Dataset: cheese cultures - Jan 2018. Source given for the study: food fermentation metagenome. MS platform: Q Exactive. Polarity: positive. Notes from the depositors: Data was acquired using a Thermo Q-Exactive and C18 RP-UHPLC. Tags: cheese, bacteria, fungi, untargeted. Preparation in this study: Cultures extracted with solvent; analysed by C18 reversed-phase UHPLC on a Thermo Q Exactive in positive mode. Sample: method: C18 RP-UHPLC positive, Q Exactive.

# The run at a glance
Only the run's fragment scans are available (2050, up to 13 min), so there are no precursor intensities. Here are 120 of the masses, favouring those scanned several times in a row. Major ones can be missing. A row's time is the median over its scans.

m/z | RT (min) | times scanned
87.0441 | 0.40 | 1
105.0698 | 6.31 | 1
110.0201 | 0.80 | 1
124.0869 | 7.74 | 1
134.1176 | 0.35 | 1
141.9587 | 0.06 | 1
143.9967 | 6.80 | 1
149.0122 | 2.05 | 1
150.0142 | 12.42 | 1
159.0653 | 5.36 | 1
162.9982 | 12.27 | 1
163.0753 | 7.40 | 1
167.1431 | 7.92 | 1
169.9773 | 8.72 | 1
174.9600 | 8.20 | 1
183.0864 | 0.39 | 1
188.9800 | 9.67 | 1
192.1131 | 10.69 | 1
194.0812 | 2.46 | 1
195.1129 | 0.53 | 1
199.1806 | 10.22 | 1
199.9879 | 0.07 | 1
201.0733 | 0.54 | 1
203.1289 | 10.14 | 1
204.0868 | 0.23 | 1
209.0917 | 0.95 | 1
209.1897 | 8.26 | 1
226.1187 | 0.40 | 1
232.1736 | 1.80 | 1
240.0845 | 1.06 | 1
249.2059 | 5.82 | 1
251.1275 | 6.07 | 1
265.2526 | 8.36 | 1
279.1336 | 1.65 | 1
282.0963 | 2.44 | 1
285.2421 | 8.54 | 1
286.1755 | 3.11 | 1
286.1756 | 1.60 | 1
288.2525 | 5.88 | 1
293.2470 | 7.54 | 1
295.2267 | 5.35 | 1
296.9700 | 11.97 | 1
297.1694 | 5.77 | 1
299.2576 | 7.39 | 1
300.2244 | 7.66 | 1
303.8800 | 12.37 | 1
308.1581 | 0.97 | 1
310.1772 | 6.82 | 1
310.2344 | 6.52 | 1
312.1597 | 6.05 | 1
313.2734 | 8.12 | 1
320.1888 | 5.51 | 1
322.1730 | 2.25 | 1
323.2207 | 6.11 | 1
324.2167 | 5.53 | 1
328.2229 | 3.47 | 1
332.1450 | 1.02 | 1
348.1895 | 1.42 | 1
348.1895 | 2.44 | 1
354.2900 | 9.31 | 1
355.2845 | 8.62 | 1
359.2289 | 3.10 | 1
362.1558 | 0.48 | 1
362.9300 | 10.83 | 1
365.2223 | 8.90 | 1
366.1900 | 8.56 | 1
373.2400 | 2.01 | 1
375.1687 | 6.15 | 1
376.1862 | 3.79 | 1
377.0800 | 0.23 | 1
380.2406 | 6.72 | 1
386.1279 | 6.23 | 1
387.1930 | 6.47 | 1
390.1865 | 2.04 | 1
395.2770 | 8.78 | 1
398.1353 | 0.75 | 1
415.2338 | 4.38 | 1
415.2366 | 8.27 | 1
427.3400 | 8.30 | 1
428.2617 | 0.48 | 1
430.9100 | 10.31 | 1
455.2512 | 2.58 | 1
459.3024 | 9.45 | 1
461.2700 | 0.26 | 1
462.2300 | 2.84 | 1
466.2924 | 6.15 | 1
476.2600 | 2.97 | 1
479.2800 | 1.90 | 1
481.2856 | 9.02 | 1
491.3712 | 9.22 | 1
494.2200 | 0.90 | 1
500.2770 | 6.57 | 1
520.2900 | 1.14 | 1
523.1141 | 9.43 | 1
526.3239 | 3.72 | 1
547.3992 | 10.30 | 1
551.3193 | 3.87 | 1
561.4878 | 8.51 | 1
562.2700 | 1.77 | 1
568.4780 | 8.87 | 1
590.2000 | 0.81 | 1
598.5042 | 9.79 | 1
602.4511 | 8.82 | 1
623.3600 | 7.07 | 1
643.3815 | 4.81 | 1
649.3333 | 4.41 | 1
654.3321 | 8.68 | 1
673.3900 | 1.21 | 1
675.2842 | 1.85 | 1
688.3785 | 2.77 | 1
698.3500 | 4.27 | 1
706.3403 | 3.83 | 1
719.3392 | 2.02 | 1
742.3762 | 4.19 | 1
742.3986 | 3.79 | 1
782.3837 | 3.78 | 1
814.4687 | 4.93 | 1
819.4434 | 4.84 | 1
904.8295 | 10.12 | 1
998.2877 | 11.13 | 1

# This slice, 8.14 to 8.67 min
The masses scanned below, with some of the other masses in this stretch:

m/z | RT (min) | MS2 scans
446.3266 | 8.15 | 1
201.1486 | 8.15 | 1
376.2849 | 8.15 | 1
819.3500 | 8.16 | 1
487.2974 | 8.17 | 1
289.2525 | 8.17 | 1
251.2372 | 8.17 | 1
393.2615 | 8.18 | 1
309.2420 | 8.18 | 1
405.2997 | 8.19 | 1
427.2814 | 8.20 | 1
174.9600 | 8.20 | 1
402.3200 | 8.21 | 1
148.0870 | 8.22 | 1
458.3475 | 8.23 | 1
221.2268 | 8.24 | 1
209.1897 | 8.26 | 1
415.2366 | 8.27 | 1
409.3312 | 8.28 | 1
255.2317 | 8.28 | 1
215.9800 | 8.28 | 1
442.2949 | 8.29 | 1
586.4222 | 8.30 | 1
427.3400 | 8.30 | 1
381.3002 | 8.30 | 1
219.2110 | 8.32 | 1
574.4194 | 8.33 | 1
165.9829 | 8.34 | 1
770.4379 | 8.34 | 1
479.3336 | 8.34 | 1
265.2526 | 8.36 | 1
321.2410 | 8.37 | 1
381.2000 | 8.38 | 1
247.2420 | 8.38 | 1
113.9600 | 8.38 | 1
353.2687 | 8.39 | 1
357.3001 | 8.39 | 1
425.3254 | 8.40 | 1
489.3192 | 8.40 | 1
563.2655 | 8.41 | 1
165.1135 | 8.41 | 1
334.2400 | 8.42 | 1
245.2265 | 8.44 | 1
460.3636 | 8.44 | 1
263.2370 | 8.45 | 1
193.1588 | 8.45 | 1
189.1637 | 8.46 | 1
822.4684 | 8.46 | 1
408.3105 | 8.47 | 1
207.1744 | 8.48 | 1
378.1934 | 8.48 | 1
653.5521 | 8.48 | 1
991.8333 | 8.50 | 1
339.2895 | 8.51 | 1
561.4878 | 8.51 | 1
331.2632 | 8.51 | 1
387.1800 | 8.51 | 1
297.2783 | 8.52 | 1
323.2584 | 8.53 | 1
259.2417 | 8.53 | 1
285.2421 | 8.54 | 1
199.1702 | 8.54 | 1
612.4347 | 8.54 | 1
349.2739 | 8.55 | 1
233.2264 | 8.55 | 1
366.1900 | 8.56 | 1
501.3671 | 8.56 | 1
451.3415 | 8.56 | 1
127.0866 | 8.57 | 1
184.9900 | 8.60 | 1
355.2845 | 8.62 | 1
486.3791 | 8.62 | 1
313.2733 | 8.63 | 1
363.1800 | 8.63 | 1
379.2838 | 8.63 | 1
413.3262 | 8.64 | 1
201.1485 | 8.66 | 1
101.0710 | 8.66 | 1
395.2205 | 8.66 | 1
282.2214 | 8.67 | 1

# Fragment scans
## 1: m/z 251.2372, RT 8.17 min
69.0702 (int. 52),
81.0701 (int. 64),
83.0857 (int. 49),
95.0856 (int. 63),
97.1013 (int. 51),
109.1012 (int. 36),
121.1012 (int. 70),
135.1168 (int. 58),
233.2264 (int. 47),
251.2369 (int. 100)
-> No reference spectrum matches. No confident formula. Precursor loses H2O to 233.2264. Low-mass fragments fit 135.1168 C10H15+, 121.1012 C9H13+, 109.1012 C8H13+, 97.1013 C7H13+, 95.0856 C7H11+, 83.0857 C6H11+, 81.0701 C6H9+, 69.0702 C5H9+.

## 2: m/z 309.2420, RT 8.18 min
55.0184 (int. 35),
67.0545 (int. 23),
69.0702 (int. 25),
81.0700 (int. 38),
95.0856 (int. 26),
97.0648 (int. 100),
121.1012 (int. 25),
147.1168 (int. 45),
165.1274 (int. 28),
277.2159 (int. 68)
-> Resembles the [M+H-H2O]+ spectrum of FA 18:1;O methyl ester (m/z 295.2632); the precursor differs by +O -H2. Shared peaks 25, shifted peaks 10. Ion formula C19H33O3+. Reads as CH2 oxidized to a carbonyl. The scaffold is a hypothesis.
Peak formulas, by exact mass: m/z 277.2159 C18H29O2+; m/z 165.1274 C11H17O+; m/z 147.1168 C11H15+; m/z 121.1012 C9H13+; m/z 97.0648 C6H9O+; m/z 95.0856 C7H11+; m/z 81.0700 C6H9+; m/z 69.0702 C5H9+; m/z 67.0545 C5H7+

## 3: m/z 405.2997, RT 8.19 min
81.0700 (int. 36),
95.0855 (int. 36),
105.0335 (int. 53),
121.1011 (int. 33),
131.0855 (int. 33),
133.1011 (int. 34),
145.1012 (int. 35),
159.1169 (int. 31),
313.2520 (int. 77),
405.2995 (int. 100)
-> Ion formula C25H41O4+; adduct and structure open. Likely class: Glycerolipids.
Peak formulas, by exact mass: m/z 405.2995 C25H41O4+ (precursor); m/z 313.2520 C22H33O+; m/z 159.1169 C12H15+; m/z 145.1012 C11H13+; m/z 133.1011 C10H13+; m/z 131.0855 C10H11+; m/z 121.1011 C9H13+; m/z 105.0335 C7H5O+; m/z 95.0855 C7H11+; m/z 81.0700 C6H9+

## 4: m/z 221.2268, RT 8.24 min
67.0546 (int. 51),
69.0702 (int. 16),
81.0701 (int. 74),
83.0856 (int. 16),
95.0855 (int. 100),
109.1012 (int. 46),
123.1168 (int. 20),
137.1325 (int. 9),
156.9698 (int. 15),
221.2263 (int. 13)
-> Ion formula C16H29+; adduct and structure open.
Peak formulas, by exact mass: m/z 221.2263 C16H29+ (precursor); m/z 137.1325 C10H17+; m/z 123.1168 C9H15+; m/z 109.1012 C8H13+; m/z 95.0855 C7H11+; m/z 83.0856 C6H11+; m/z 81.0701 C6H9+; m/z 69.0702 C5H9+; m/z 67.0546 C5H7+

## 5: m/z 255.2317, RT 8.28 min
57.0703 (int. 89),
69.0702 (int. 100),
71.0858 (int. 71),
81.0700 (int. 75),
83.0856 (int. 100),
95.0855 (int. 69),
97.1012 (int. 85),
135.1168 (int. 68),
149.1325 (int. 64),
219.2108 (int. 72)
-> Ion formula C16H31O2+; adduct and structure open. Likely class: Fatty Acyls.
Peak formulas, by exact mass: m/z 219.2108 C16H27+; m/z 135.1168 C10H15+; m/z 97.1012 C7H13+; m/z 95.0855 C7H11+; m/z 83.0856 C6H11+; m/z 81.0700 C6H9+; m/z 71.0858 C5H11+; m/z 69.0702 C5H9+; m/z 57.0703 C4H9+

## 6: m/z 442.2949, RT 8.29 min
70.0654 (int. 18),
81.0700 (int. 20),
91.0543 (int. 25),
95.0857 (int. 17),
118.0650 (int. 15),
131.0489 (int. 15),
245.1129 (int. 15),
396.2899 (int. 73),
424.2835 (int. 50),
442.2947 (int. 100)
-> Ion formula C27H40NO4+; adduct and structure open.
Peak formulas, by exact mass: m/z 442.2947 C27H40NO4+ (precursor); m/z 424.2835 C27H38NO3+; m/z 396.2899 C26H38NO2+; m/z 131.0489 C9H7O+; m/z 118.0650 C8H8N+; m/z 95.0857 C7H11+; m/z 91.0543 C7H7+; m/z 81.0700 C6H9+; m/z 70.0654 C4H8N+

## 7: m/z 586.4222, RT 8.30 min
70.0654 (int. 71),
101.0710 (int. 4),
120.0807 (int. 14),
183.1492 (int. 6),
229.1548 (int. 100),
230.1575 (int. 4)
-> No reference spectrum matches. No confident formula. Low-mass fragments fit 120.0807 C8H10N+, 70.0654 C4H8N+.

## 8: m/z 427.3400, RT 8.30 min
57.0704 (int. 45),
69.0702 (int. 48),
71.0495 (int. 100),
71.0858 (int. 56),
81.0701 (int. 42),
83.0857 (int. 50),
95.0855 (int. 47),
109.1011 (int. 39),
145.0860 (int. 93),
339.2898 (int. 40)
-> Ion formula probably C25H47O5+.
Peak formulas, by exact mass: m/z 339.2898 C21H39O3+; m/z 145.0860 C7H13O3+; m/z 109.1011 C8H13+; m/z 95.0855 C7H11+; m/z 83.0857 C6H11+; m/z 81.0701 C6H9+; m/z 71.0858 C5H11+; m/z 71.0495 C4H7O+; m/z 69.0702 C5H9+; m/z 57.0704 C4H9+

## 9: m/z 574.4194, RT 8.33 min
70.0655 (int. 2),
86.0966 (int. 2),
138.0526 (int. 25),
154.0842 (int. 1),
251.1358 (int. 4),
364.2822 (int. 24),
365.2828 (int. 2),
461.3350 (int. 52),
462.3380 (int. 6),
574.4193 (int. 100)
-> Likely formula C31H57N3O5 ([M+Na]+, ion C31H57N3NaO5+). Likely class: Polypeptides.
Peak formulas, by exact mass: m/z 574.4193 C31H57N3NaO5+ (precursor); m/z 461.3350 C25H46N2NaO4+; m/z 251.1358 C11H20N2NaO3+; m/z 138.0526 C5H9NNaO2+

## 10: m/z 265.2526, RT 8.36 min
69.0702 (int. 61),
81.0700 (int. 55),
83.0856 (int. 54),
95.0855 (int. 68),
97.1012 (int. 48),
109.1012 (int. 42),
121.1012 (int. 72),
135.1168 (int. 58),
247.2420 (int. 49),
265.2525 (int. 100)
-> Ion formula C18H33O+; adduct and structure open. Likely class: Fatty Acyls.
Peak formulas, by exact mass: m/z 265.2525 C18H33O+ (precursor); m/z 247.2420 C18H31+; m/z 135.1168 C10H15+; m/z 121.1012 C9H13+; m/z 109.1012 C8H13+; m/z 97.1012 C7H13+; m/z 95.0855 C7H11+; m/z 83.0856 C6H11+; m/z 81.0700 C6H9+; m/z 69.0702 C5H9+

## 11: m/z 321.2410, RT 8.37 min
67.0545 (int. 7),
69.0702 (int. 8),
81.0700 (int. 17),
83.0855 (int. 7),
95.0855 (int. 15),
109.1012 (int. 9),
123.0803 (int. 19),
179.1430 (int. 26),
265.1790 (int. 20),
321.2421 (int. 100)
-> Ion formula C20H33O3+; adduct and structure open.
Peak formulas, by exact mass: m/z 321.2421 C20H33O3+ (precursor); m/z 265.1790 C16H25O3+; m/z 179.1430 C12H19O+; m/z 123.0803 C8H11O+; m/z 109.1012 C8H13+; m/z 95.0855 C7H11+; m/z 83.0855 C6H11+; m/z 81.0700 C6H9+; m/z 69.0702 C5H9+; m/z 67.0545 C5H7+

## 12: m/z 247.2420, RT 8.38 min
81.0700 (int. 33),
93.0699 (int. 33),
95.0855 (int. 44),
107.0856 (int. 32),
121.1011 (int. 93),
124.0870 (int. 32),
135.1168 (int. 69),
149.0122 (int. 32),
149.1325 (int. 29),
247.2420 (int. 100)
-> Ion formula C18H31+; adduct and structure open.
Peak formulas, by exact mass: m/z 247.2420 C18H31+ (precursor); m/z 149.1325 C11H17+; m/z 135.1168 C10H15+; m/z 121.1011 C9H13+; m/z 107.0856 C8H11+; m/z 95.0855 C7H11+; m/z 93.0699 C7H9+; m/z 81.0700 C6H9+

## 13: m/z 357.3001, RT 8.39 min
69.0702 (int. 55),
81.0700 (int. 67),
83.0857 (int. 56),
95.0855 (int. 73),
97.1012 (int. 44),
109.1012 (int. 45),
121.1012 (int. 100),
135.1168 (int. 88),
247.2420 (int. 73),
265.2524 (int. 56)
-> Lipid MG 18:1 (C21H40O4, [M+H]+); chains and positions are not fixed.
Peak formulas, by exact mass: m/z 265.2524 C18H33O+; m/z 247.2420 C18H31+; m/z 135.1168 C10H15+; m/z 121.1012 C9H13+; m/z 109.1012 C8H13+; m/z 97.1012 C7H13+; m/z 95.0855 C7H11+; m/z 83.0857 C6H11+; m/z 81.0700 C6H9+; m/z 69.0702 C5H9+

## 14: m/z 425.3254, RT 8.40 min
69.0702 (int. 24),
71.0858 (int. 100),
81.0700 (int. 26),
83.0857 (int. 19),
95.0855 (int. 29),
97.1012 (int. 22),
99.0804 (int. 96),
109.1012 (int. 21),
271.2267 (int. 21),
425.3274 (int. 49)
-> Ion formula C25H45O5+; adduct and structure open.
Peak formulas, by exact mass: m/z 425.3274 C25H45O5+ (precursor); m/z 271.2267 C16H31O3+; m/z 109.1012 C8H13+; m/z 99.0804 C6H11O+; m/z 97.1012 C7H13+; m/z 95.0855 C7H11+; m/z 83.0857 C6H11+; m/z 81.0700 C6H9+; m/z 71.0858 C5H11+; m/z 69.0702 C5H9+

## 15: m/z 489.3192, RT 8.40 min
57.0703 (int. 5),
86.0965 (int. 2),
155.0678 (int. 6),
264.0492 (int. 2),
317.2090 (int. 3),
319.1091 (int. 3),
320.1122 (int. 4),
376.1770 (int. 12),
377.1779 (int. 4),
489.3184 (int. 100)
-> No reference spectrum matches. No confident formula. Low-mass fragments fit 86.0965 C5H12N+, 57.0703 C4H9+.

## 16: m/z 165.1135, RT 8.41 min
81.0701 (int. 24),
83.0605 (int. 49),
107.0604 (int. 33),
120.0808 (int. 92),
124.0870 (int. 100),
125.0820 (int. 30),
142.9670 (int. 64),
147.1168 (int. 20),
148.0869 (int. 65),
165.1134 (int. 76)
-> Ion formula C8H13N4+; adduct and structure open.
Peak formulas, by exact mass: m/z 165.1134 C8H13N4+ (precursor); m/z 148.0869 C8H10N3+; m/z 125.0820 C5H9N4+; m/z 124.0870 C6H10N3+; m/z 107.0604 C6H7N2+; m/z 83.0605 C4H7N2+; m/z 81.0701 C6H9+

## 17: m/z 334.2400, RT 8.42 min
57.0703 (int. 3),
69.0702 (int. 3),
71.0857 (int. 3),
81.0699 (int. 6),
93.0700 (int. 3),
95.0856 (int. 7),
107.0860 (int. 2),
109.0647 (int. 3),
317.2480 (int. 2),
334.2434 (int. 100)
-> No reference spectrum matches. Tentative formulas, best first: C17H36NO3S+, score 0.12. Low-mass fragments fit 109.0647 C7H9O+, 107.0860 C8H11+, 95.0856 C7H11+, 93.0700 C7H9+, 81.0699 C6H9+, 71.0857 C5H11+, 69.0702 C5H9+, 57.0703 C4H9+.

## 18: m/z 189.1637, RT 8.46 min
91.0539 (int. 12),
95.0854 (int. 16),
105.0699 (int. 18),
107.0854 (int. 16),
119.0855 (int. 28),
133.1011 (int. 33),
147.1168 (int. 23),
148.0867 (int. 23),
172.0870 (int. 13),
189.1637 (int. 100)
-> Ion formula C14H21+; adduct and structure open.
Peak formulas, by exact mass: m/z 189.1637 C14H21+ (precursor); m/z 147.1168 C11H15+; m/z 133.1011 C10H13+; m/z 119.0855 C9H11+; m/z 107.0854 C8H11+; m/z 105.0699 C8H9+; m/z 95.0854 C7H11+; m/z 91.0539 C7H7+
Candidates for C14H22O [M+H-H2O]+, with the chance of each: C=C(C)C1CCC2(C)CCC(O)C=C2C1, p=0.04; CC1=CC2(C=CC(C)O2)C(C(C)C)CC1, p=0.03; 7,7-dimethyl-6-methylidenetricyclo[6.2.1.01,5]undecan-3-ol, C=C1C2CC(O)CC23CCC(C3)C1(C)C, p=0.03; something else, p=0.90

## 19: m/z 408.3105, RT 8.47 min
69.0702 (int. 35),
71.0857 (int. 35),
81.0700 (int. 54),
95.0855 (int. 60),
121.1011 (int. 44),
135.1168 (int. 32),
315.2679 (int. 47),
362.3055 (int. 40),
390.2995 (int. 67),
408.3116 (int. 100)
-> Ion formula C24H42NO4+; adduct and structure open.
Peak formulas, by exact mass: m/z 408.3116 C24H42NO4+ (precursor); m/z 390.2995 C24H40NO3+; m/z 362.3055 C23H40NO2+; m/z 315.2679 C22H35O+; m/z 135.1168 C10H15+; m/z 121.1011 C9H13+; m/z 95.0855 C7H11+; m/z 81.0700 C6H9+; m/z 71.0857 C5H11+; m/z 69.0702 C5H9+

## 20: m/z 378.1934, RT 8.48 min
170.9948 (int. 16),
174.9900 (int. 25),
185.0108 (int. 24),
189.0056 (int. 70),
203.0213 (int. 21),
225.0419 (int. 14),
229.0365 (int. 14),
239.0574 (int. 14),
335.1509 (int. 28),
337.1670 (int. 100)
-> Reads as metal adduct ion.

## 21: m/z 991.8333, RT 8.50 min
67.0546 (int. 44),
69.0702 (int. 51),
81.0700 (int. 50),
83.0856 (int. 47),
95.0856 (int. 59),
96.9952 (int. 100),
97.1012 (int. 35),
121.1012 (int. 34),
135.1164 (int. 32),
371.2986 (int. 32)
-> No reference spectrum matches. No confident formula. Low-mass fragments fit 135.1164 C10H15+, 121.1012 C9H13+, 97.1012 C7H13+, 95.0856 C7H11+, 83.0856 C6H11+, 81.0700 C6H9+, 69.0702 C5H9+, 67.0546 C5H7+.

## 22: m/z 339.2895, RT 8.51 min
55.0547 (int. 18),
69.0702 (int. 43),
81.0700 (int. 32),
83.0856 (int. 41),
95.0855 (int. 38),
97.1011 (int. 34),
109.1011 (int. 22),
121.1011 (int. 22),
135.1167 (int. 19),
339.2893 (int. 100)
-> Likely formula C21H40O4 ([M+H-H2O]+, ion C21H39O3+). Likely class: Glycerolipids.
Peak formulas, by exact mass: m/z 339.2893 C21H39O3+ (precursor); m/z 135.1167 C10H15+; m/z 121.1011 C9H13+; m/z 109.1011 C8H13+; m/z 97.1011 C7H13+; m/z 95.0855 C7H11+; m/z 83.0856 C6H11+; m/z 81.0700 C6H9+; m/z 69.0702 C5H9+; m/z 55.0547 C4H7+

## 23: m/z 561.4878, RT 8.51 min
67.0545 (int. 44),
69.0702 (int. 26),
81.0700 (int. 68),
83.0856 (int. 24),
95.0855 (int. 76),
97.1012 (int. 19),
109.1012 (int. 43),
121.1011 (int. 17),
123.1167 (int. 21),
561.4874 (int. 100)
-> Ion formula C36H65O4+; adduct and structure open.
Peak formulas, by exact mass: m/z 561.4874 C36H65O4+ (precursor); m/z 123.1167 C9H15+; m/z 121.1011 C9H13+; m/z 109.1012 C8H13+; m/z 97.1012 C7H13+; m/z 95.0855 C7H11+; m/z 83.0856 C6H11+; m/z 81.0700 C6H9+; m/z 69.0702 C5H9+; m/z 67.0545 C5H7+

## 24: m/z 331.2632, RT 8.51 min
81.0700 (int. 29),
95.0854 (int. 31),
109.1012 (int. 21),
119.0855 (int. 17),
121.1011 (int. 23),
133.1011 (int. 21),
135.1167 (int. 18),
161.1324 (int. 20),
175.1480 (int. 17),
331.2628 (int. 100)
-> Ion formula C22H35O2+; adduct and structure open. Likely class: Fatty Acyls.
Peak formulas, by exact mass: m/z 331.2628 C22H35O2+ (precursor); m/z 175.1480 C13H19+; m/z 161.1324 C12H17+; m/z 135.1167 C10H15+; m/z 133.1011 C10H13+; m/z 121.1011 C9H13+; m/z 119.0855 C9H11+; m/z 109.1012 C8H13+; m/z 95.0854 C7H11+; m/z 81.0700 C6H9+

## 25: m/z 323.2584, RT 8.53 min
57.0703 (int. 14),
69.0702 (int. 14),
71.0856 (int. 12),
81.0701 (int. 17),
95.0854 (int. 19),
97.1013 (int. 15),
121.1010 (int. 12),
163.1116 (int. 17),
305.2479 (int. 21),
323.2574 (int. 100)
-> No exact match. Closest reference: FA 18:1 ([M+H-H2O]+ 265.2526), shifted by +58.0055 (+C2H2O2). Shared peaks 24, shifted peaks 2. That gives C20H35O3+. The scaffold is a hypothesis.
Peak formulas, by exact mass: m/z 323.2574 C20H35O3+ (precursor); m/z 305.2479 C20H33O2+; m/z 121.1010 C9H13+; m/z 97.1013 C7H13+; m/z 95.0854 C7H11+; m/z 81.0701 C6H9+; m/z 71.0856 C5H11+; m/z 69.0702 C5H9+; m/z 57.0703 C4H9+

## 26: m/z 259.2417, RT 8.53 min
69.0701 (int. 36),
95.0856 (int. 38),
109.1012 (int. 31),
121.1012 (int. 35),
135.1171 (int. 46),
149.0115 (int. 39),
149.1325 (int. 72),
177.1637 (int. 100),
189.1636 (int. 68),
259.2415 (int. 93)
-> Ion formula C19H31+; adduct and structure open.
Peak formulas, by exact mass: m/z 259.2415 C19H31+ (precursor); m/z 189.1636 C14H21+; m/z 177.1637 C13H21+; m/z 149.1325 C11H17+; m/z 135.1171 C10H15+; m/z 121.1012 C9H13+; m/z 109.1012 C8H13+; m/z 95.0856 C7H11+; m/z 69.0701 C5H9+

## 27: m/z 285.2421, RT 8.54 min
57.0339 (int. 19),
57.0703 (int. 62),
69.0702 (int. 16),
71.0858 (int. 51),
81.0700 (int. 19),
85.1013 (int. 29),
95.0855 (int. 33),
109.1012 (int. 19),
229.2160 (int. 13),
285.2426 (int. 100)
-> MG 14:0, C17H34O4, [M+H-H2O]+ (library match).
Peak formulas, by exact mass: m/z 285.2426 C17H33O3+ (precursor); m/z 229.2160 C14H29O2+; m/z 109.1012 C8H13+; m/z 95.0855 C7H11+; m/z 85.1013 C6H13+; m/z 81.0700 C6H9+; m/z 71.0858 C5H11+; m/z 69.0702 C5H9+; m/z 57.0703 C4H9+; m/z 57.0339 C3H5O+

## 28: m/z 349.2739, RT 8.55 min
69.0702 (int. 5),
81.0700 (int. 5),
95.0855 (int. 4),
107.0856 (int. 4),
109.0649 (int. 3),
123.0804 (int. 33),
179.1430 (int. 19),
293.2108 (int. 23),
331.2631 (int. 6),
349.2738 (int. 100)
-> Ion formula C22H37O3+; adduct and structure open.
Peak formulas, by exact mass: m/z 349.2738 C22H37O3+ (precursor); m/z 331.2631 C22H35O2+; m/z 293.2108 C18H29O3+; m/z 179.1430 C12H19O+; m/z 123.0804 C8H11O+; m/z 109.0649 C7H9O+; m/z 107.0856 C8H11+; m/z 95.0855 C7H11+; m/z 81.0700 C6H9+; m/z 69.0702 C5H9+

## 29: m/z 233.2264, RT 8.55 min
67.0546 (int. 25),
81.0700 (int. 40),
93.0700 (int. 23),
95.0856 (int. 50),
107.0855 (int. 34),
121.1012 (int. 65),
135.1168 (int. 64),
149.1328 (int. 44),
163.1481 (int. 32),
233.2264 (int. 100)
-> Ion formula C17H29+; adduct and structure open.
Peak formulas, by exact mass: m/z 233.2264 C17H29+ (precursor); m/z 163.1481 C12H19+; m/z 149.1328 C11H17+; m/z 135.1168 C10H15+; m/z 121.1012 C9H13+; m/z 107.0855 C8H11+; m/z 95.0856 C7H11+; m/z 93.0700 C7H9+; m/z 81.0700 C6H9+; m/z 67.0546 C5H7+

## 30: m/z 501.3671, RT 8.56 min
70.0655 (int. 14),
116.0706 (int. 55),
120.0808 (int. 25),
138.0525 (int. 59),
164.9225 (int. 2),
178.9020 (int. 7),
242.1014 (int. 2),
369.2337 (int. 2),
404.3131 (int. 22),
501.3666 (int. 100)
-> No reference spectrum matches. No confident formula. Low-mass fragments fit 120.0808 C8H10N+, 116.0706 C5H10NO2+, 70.0655 C4H8N+.

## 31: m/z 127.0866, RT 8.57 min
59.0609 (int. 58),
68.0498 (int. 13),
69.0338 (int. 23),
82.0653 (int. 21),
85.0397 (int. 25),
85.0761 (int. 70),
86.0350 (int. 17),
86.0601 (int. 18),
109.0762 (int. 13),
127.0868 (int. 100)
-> Ion formula C6H11N2O+; adduct and structure open.
Peak formulas, by exact mass: m/z 127.0868 C6H11N2O+ (precursor); m/z 109.0762 C6H9N2+; m/z 86.0601 C4H8NO+; m/z 85.0761 C4H9N2+; m/z 85.0397 C3H5N2O+; m/z 82.0653 C5H8N+; m/z 69.0338 C4H5O+; m/z 68.0498 C4H6N+; m/z 59.0609 C2H7N2+

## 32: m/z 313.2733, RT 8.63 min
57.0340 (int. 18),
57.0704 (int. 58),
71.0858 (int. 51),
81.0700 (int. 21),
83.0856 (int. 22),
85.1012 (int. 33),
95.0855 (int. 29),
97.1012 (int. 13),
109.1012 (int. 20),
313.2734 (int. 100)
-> Ion formula C19H37O3+; adduct and structure open. Likely class: Glycerolipids.
Peak formulas, by exact mass: m/z 313.2734 C19H37O3+ (precursor); m/z 109.1012 C8H13+; m/z 97.1012 C7H13+; m/z 95.0855 C7H11+; m/z 85.1012 C6H13+; m/z 83.0856 C6H11+; m/z 81.0700 C6H9+; m/z 71.0858 C5H11+; m/z 57.0704 C4H9+; m/z 57.0340 C3H5O+

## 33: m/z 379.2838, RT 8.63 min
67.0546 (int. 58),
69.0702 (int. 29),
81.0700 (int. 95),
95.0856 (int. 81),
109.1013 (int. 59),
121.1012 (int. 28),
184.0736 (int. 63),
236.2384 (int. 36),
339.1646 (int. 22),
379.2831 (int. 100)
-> C23H39O4+ fits the precursor's mass; [M+H]+ of C23H38O4. Structure not assigned.
Peak formulas, by exact mass: m/z 379.2831 C23H39O4+ (precursor); m/z 121.1012 C9H13+; m/z 109.1013 C8H13+; m/z 95.0856 C7H11+; m/z 81.0700 C6H9+; m/z 69.0702 C5H9+; m/z 67.0546 C5H7+

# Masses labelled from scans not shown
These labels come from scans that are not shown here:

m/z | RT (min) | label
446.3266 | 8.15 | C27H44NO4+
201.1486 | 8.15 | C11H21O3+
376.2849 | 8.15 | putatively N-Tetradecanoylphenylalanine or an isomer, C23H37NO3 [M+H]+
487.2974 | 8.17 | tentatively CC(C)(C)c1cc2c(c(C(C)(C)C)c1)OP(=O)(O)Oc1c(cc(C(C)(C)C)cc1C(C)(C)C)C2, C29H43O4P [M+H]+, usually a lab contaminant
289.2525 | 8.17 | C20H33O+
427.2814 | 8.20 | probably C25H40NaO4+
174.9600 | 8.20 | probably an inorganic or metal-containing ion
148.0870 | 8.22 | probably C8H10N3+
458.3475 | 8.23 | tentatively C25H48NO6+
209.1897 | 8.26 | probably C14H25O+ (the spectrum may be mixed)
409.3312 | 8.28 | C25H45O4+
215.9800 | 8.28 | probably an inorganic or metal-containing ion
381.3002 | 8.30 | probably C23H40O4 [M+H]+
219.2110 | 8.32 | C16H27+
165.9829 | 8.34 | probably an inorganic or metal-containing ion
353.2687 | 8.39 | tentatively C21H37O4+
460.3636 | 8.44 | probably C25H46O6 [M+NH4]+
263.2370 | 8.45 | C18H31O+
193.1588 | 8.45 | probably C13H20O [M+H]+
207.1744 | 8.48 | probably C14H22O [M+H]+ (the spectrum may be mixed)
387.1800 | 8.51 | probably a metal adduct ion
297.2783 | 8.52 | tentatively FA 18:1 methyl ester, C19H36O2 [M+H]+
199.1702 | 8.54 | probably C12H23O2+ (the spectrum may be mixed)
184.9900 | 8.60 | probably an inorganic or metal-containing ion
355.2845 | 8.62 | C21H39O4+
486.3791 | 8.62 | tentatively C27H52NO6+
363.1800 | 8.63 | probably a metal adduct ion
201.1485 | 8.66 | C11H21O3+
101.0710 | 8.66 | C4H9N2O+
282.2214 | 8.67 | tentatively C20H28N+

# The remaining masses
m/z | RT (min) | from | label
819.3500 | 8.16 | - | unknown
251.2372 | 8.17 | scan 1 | unknown
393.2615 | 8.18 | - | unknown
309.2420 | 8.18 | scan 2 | C19H33O3+
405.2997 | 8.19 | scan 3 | C25H41O4+
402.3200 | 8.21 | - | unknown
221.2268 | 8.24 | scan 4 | C16H29+
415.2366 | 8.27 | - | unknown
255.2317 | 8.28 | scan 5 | C16H31O2+
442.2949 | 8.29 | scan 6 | C27H40NO4+
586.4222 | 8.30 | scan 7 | unknown
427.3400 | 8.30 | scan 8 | tentatively C25H47O5+
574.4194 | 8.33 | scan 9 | probably C31H57N3O5 [M+Na]+
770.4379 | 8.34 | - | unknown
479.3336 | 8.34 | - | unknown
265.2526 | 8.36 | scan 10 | C18H33O+
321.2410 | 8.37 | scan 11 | C20H33O3+
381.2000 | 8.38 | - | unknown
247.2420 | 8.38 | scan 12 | C18H31+
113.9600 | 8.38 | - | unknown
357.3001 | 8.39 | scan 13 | MG 18:1, C21H40O4 [M+H]+
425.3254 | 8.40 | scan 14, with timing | probably [M+H-H2O]+ of the molecule that gives 460.3636 (C25H46O6)
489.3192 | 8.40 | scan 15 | unknown
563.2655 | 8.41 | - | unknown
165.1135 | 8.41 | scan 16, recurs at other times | C8H13N4+ (perhaps background, or a peak's tail)
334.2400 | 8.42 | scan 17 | unknown
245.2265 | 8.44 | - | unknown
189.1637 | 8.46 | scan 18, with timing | probably [M+H-H2O]+ of the molecule that gives 207.1744 (C14H22O)
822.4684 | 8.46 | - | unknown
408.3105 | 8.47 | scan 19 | C24H42NO4+
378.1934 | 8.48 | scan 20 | probably a metal adduct ion
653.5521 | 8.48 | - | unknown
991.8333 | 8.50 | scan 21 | unknown
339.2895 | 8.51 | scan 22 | probably C21H40O4 [M+H-H2O]+
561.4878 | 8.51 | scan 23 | C36H65O4+
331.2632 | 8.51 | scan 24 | C22H35O2+
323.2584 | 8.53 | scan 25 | C20H35O3+
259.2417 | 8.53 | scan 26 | C19H31+
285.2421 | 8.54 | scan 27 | putatively MG 14:0, C17H34O4 [M+H-H2O]+
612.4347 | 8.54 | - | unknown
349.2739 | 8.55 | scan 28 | C22H37O3+
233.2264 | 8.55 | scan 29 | C17H29+
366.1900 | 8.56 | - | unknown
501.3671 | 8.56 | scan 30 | unknown
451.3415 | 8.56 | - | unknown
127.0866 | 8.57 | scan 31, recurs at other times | C6H11N2O+ (perhaps background, or a peak's tail)
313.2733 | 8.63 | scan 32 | C19H37O3+
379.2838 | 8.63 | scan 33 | probably C23H38O4 [M+H]+
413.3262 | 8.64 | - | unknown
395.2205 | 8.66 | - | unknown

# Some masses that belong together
- At 8.44 min, 2 masses probably come from one molecule, C25H46O6: 460.3636 [M+NH4]+ and 425.3254 [M+H-H2O]+.
- At 8.48 min, 2 masses probably come from one molecule, C14H22O: 207.1744 [M+H]+ and 189.1637 [M+H-H2O]+.